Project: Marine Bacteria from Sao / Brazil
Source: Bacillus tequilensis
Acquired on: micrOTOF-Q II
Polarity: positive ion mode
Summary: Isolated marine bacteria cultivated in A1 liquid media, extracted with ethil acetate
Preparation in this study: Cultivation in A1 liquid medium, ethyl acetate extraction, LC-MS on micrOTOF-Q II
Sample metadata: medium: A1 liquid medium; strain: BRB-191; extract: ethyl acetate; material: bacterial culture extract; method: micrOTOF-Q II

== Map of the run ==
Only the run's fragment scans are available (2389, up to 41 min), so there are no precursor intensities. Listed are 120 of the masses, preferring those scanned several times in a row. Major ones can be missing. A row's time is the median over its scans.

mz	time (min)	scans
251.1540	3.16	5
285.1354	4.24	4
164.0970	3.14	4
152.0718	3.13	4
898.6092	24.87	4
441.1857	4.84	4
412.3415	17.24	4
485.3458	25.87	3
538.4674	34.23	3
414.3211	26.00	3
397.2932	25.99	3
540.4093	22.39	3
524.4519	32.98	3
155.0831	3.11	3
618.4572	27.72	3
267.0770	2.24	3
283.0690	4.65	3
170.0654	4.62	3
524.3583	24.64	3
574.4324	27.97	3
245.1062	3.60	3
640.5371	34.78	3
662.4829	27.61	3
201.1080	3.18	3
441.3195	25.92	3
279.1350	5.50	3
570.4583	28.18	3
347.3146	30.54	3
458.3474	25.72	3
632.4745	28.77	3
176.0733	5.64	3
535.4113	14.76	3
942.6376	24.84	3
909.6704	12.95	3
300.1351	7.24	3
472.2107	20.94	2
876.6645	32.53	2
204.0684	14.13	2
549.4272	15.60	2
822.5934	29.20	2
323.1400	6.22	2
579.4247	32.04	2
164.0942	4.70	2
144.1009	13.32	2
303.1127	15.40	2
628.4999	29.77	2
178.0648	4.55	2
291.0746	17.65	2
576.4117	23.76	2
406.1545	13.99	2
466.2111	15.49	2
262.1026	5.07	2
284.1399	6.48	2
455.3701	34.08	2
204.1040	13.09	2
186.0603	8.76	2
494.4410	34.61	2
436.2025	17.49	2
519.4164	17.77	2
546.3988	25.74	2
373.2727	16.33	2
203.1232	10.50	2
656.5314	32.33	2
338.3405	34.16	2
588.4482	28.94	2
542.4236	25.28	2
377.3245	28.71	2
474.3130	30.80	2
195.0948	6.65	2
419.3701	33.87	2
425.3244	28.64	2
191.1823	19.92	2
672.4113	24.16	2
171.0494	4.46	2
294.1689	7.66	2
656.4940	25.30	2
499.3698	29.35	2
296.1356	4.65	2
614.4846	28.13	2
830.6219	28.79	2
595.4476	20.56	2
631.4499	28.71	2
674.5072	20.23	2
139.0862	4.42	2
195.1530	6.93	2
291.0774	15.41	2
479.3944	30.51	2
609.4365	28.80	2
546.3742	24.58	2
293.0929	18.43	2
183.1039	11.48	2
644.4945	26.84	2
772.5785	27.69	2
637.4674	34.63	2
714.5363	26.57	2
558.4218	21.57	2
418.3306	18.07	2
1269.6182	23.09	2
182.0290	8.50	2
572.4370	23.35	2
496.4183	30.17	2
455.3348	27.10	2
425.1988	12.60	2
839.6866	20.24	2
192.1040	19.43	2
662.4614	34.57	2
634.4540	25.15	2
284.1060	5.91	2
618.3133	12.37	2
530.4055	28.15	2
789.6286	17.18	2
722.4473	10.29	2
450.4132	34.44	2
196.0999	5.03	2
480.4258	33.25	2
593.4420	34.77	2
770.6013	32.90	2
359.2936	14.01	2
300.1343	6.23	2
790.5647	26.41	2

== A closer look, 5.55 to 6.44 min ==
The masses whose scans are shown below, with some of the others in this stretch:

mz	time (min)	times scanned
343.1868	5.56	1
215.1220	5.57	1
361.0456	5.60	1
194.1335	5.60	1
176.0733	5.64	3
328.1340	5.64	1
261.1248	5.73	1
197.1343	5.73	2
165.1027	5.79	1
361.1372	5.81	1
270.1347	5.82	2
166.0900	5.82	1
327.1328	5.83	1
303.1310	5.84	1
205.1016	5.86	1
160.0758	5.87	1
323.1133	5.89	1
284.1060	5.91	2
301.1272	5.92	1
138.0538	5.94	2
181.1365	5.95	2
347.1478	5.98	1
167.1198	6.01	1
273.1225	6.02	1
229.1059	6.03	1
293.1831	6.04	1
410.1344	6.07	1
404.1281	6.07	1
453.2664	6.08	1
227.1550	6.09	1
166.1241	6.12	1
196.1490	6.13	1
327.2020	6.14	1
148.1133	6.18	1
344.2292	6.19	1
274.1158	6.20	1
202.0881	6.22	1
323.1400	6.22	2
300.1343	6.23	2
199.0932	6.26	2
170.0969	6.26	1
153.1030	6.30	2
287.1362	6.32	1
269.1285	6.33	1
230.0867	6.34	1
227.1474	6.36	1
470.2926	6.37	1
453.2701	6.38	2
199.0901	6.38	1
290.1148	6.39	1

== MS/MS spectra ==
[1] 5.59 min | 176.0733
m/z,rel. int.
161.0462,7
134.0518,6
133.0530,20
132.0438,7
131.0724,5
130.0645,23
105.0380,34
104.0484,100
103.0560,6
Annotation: C10H10NO2+; most likely C10H9NO2 as [M+H]+. No structure assigned.
Fragment ions:
m/z 104.0484 C7H6N+ (C3H4O2 lost)
m/z 130.0645 C9H8N+ (CH2O2 lost)
m/z 132.0438 C8H6NO+ (C2H4O lost)

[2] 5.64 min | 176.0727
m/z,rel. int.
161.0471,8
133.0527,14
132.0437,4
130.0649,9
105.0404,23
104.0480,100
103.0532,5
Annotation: C10H10NO2+; most likely C10H9NO2 as [M+H]+. No structure assigned.
Fragment ions:
m/z 103.0532 C8H7+ (C2H3NO2 lost)
m/z 104.0480 C7H6N+ (C3H4O2 lost)
m/z 130.0649 C9H8N+ (CH2O2 lost)
m/z 132.0437 C8H6NO+ (C2H4O lost)

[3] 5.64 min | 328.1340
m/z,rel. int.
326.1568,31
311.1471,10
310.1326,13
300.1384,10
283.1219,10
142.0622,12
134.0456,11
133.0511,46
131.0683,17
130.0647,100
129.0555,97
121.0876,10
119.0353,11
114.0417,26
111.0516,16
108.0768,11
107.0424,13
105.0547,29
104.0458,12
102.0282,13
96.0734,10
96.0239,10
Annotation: Mass differences fit CO to 300.1384.

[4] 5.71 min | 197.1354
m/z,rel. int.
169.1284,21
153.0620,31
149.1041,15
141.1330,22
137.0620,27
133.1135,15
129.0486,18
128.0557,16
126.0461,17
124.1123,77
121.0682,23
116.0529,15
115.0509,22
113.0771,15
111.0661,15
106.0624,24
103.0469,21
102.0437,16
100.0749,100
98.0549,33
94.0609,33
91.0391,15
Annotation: No annotation.

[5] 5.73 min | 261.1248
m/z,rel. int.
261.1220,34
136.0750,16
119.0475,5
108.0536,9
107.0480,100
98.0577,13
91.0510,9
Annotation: Tentative: cyclo(tyrosyl-prolyl) (C14H16N2O3, [M+H]+), O=C1NC(Cc2ccc(O)cc2)C(=O)N2CCCC12, or a close isomer.
Fragment ions:
m/z 91.0510 C2H7N2O2+
m/z 107.0480 C7H7O+
m/z 119.0475 C8H7O+
m/z 136.0750 C8H10NO+
m/z 261.1220 C14H17N2O3+ precursor

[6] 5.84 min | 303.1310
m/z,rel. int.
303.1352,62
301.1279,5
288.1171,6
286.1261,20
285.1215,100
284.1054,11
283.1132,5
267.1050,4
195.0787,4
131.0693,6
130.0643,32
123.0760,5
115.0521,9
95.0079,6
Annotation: Formula candidates: C14H20N2NaO4+ 0.12.

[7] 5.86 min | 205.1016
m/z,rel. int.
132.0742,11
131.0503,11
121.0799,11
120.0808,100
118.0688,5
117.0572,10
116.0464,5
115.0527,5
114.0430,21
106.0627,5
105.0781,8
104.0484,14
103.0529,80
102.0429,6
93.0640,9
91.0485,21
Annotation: The ion at 103.0529 would be the monomer if this is a proton-bound dimer. Formula candidates: C8H17N2O2S+ 0.13.

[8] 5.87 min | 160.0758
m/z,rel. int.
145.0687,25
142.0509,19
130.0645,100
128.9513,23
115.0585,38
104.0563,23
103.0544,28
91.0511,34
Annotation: C10H10NO+; most likely C10H9NO as [M+H]+. No structure assigned. Some main peaks are unassigned, so the spectrum may be mixed.

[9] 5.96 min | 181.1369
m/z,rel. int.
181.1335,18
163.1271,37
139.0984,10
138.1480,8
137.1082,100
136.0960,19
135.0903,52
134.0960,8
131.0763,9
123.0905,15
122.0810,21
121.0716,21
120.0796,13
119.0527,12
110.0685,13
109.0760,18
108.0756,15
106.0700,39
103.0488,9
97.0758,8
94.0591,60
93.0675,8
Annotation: No annotation.

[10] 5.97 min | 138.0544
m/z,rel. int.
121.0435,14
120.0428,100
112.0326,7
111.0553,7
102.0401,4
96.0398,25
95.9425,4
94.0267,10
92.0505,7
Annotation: Mass differences fit H2O to 120.0428. Formula candidates: C7H8NO2+ 0.96. If right, neutral C7H7NO2, [M+H]+. If C7H8NO2+: peaks explained: 120.0428 C7H6NO+, 94.0267 C5H4NO+, 92.0505 C6H6N+.

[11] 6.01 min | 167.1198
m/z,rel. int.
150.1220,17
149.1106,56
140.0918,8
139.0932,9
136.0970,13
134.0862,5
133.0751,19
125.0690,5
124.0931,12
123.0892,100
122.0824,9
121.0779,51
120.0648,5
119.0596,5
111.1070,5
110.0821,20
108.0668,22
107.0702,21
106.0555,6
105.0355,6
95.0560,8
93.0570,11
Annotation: Mass differences fit C2H6O to 121.0779.

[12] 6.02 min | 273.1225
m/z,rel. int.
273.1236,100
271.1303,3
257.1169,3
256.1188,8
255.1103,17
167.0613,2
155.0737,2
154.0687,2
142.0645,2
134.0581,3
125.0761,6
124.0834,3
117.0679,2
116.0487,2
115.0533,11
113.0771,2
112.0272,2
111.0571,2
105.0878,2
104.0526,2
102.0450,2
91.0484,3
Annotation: Ion formula probably C15H17N2O3+.
Fragment ions:
m/z 91.0484 C2H7N2O2+
m/z 115.0533 C9H7+
m/z 116.0487 C8H6N+
m/z 117.0679 C9H9+
m/z 134.0581 C8H8NO+
m/z 142.0645 C10H8N+
m/z 167.0613 C11H7N2+
m/z 255.1103 C15H15N2O2+ (H2O lost)
m/z 273.1236 C15H17N2O3+ precursor

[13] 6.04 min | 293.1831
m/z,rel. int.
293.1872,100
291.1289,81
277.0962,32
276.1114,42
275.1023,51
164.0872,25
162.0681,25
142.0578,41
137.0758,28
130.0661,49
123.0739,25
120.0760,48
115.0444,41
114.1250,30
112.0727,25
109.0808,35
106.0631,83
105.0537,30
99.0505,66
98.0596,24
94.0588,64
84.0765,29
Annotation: By mass alone: 105.0537 C4H9O3+.

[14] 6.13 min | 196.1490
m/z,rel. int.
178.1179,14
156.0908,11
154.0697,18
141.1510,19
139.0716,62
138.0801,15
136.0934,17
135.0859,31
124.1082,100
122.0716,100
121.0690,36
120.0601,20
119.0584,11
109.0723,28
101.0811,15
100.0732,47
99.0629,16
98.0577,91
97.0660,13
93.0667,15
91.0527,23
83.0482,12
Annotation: No confident match or formula.

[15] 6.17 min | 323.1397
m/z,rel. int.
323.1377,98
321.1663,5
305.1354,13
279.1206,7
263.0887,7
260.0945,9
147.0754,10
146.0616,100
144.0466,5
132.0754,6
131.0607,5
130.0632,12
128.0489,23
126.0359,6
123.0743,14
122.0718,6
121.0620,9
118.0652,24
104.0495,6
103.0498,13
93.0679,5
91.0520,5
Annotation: By mass alone: 118.0652 C8H8N+, 104.0495 C7H6N+.

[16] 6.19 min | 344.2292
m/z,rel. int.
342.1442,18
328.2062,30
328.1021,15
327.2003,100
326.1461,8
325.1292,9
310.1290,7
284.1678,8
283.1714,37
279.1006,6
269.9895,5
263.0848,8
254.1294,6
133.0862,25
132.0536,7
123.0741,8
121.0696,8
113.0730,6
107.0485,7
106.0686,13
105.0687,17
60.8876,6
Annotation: Mass differences fit NH3 to 327.2003. Formula candidates: C18H34NO3S+ 0.10.

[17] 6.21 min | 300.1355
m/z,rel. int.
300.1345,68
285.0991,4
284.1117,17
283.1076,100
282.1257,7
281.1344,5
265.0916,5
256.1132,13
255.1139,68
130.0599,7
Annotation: C16H18N3O3+; most likely C16H17N3O3 as [M+H]+. No structure assigned.
Fragment ions:
m/z 130.0599 C4H8N3O2+
m/z 255.1139 C15H15N2O2+ (CH3NO lost)
m/z 283.1076 C16H15N2O3+ (NH3 lost)
m/z 300.1345 C16H18N3O3+ precursor

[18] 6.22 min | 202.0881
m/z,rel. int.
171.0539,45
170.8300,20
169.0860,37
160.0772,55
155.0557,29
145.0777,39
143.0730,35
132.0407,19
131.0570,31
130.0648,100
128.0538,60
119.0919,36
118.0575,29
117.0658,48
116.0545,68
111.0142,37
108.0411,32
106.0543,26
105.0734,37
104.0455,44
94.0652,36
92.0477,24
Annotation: Mass differences fit C2H2O to 160.0772. By mass alone: 130.0648 C9H8N+, 94.0652 C6H8N+. Often a marker: 130.0648 (indole methylene); isomers are possible.

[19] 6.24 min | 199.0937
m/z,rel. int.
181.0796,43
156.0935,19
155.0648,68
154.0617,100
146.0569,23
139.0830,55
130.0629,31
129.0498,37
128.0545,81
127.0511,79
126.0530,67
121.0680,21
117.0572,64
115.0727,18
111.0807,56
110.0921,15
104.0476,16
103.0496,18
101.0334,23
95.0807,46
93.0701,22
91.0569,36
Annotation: No annotation.

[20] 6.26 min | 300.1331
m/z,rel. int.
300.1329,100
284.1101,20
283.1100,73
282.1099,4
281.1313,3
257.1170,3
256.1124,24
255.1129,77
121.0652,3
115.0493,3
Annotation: Formula candidates: C11H23N3NaO3S+ 0.28.

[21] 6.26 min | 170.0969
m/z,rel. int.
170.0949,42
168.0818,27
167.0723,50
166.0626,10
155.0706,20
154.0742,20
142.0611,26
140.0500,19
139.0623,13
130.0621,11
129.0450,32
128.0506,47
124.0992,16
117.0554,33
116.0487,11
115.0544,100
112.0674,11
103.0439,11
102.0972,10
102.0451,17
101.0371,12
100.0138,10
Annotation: Ion formula probably C12H12N+.

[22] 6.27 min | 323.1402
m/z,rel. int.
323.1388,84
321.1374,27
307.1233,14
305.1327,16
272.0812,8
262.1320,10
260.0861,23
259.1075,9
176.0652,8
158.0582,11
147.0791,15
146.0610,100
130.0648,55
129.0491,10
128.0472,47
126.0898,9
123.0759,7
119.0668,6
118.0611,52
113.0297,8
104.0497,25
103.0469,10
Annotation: By mass alone: 130.0648 C9H8N+, 104.0497 C7H6N+. Often a marker: 130.0648 (indole methylene); isomers are possible. Formula candidates: C16H23N2O3S+ 0.17.

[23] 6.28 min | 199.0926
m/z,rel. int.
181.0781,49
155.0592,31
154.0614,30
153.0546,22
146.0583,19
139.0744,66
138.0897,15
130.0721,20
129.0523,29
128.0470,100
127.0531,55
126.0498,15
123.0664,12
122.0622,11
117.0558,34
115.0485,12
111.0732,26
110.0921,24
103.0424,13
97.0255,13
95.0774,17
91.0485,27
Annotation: No confident match or formula.

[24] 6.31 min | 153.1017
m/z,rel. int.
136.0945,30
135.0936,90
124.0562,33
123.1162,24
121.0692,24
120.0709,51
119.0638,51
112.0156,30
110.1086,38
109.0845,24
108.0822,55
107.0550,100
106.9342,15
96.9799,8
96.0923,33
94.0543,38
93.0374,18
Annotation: C8H13N2O+; most likely C8H12N2O as [M+H]+. No structure assigned. Some main peaks are unassigned, so the spectrum may be mixed.

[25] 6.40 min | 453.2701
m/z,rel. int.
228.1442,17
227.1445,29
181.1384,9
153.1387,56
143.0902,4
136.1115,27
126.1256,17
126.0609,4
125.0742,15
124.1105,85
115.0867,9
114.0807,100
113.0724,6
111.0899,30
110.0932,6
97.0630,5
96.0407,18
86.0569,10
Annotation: By mass alone: 153.1387 C9H17N2+, 126.1256 C8H16N+.

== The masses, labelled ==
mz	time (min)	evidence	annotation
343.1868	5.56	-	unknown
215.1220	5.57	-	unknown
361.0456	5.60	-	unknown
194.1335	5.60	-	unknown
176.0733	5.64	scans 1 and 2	probably C10H9NO2 [M+H]+
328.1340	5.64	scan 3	unknown
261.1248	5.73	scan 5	tentatively cyclo(tyrosyl-prolyl) or an isomer, C14H16N2O3 [M+H]+
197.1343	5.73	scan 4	unknown
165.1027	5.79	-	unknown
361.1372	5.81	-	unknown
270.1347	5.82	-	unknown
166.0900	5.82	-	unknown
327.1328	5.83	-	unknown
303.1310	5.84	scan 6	unknown
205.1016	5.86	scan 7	unknown
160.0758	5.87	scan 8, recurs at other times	probably C10H9NO [M+H]+ (the spectrum may be mixed) (perhaps background, or a peak's tail)
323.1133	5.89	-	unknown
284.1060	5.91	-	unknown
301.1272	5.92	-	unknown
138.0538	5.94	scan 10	unknown
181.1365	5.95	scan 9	unknown
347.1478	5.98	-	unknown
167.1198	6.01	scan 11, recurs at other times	unknown (perhaps background, or a peak's tail)
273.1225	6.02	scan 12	tentatively C15H17N2O3+
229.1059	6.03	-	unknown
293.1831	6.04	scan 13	unknown
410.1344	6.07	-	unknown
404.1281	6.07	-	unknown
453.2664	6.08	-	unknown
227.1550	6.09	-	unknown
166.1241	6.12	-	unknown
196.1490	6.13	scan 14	unknown
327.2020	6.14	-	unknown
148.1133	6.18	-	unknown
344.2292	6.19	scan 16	unknown
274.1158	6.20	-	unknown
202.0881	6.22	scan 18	unknown
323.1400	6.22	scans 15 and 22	unknown
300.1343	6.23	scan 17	probably C16H17N3O3 [M+H]+
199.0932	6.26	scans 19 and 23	unknown
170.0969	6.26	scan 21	tentatively C12H12N+
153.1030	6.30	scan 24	probably C8H12N2O [M+H]+ (the spectrum may be mixed)
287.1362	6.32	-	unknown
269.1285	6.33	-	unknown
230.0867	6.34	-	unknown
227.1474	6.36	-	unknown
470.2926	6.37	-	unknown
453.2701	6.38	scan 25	unknown
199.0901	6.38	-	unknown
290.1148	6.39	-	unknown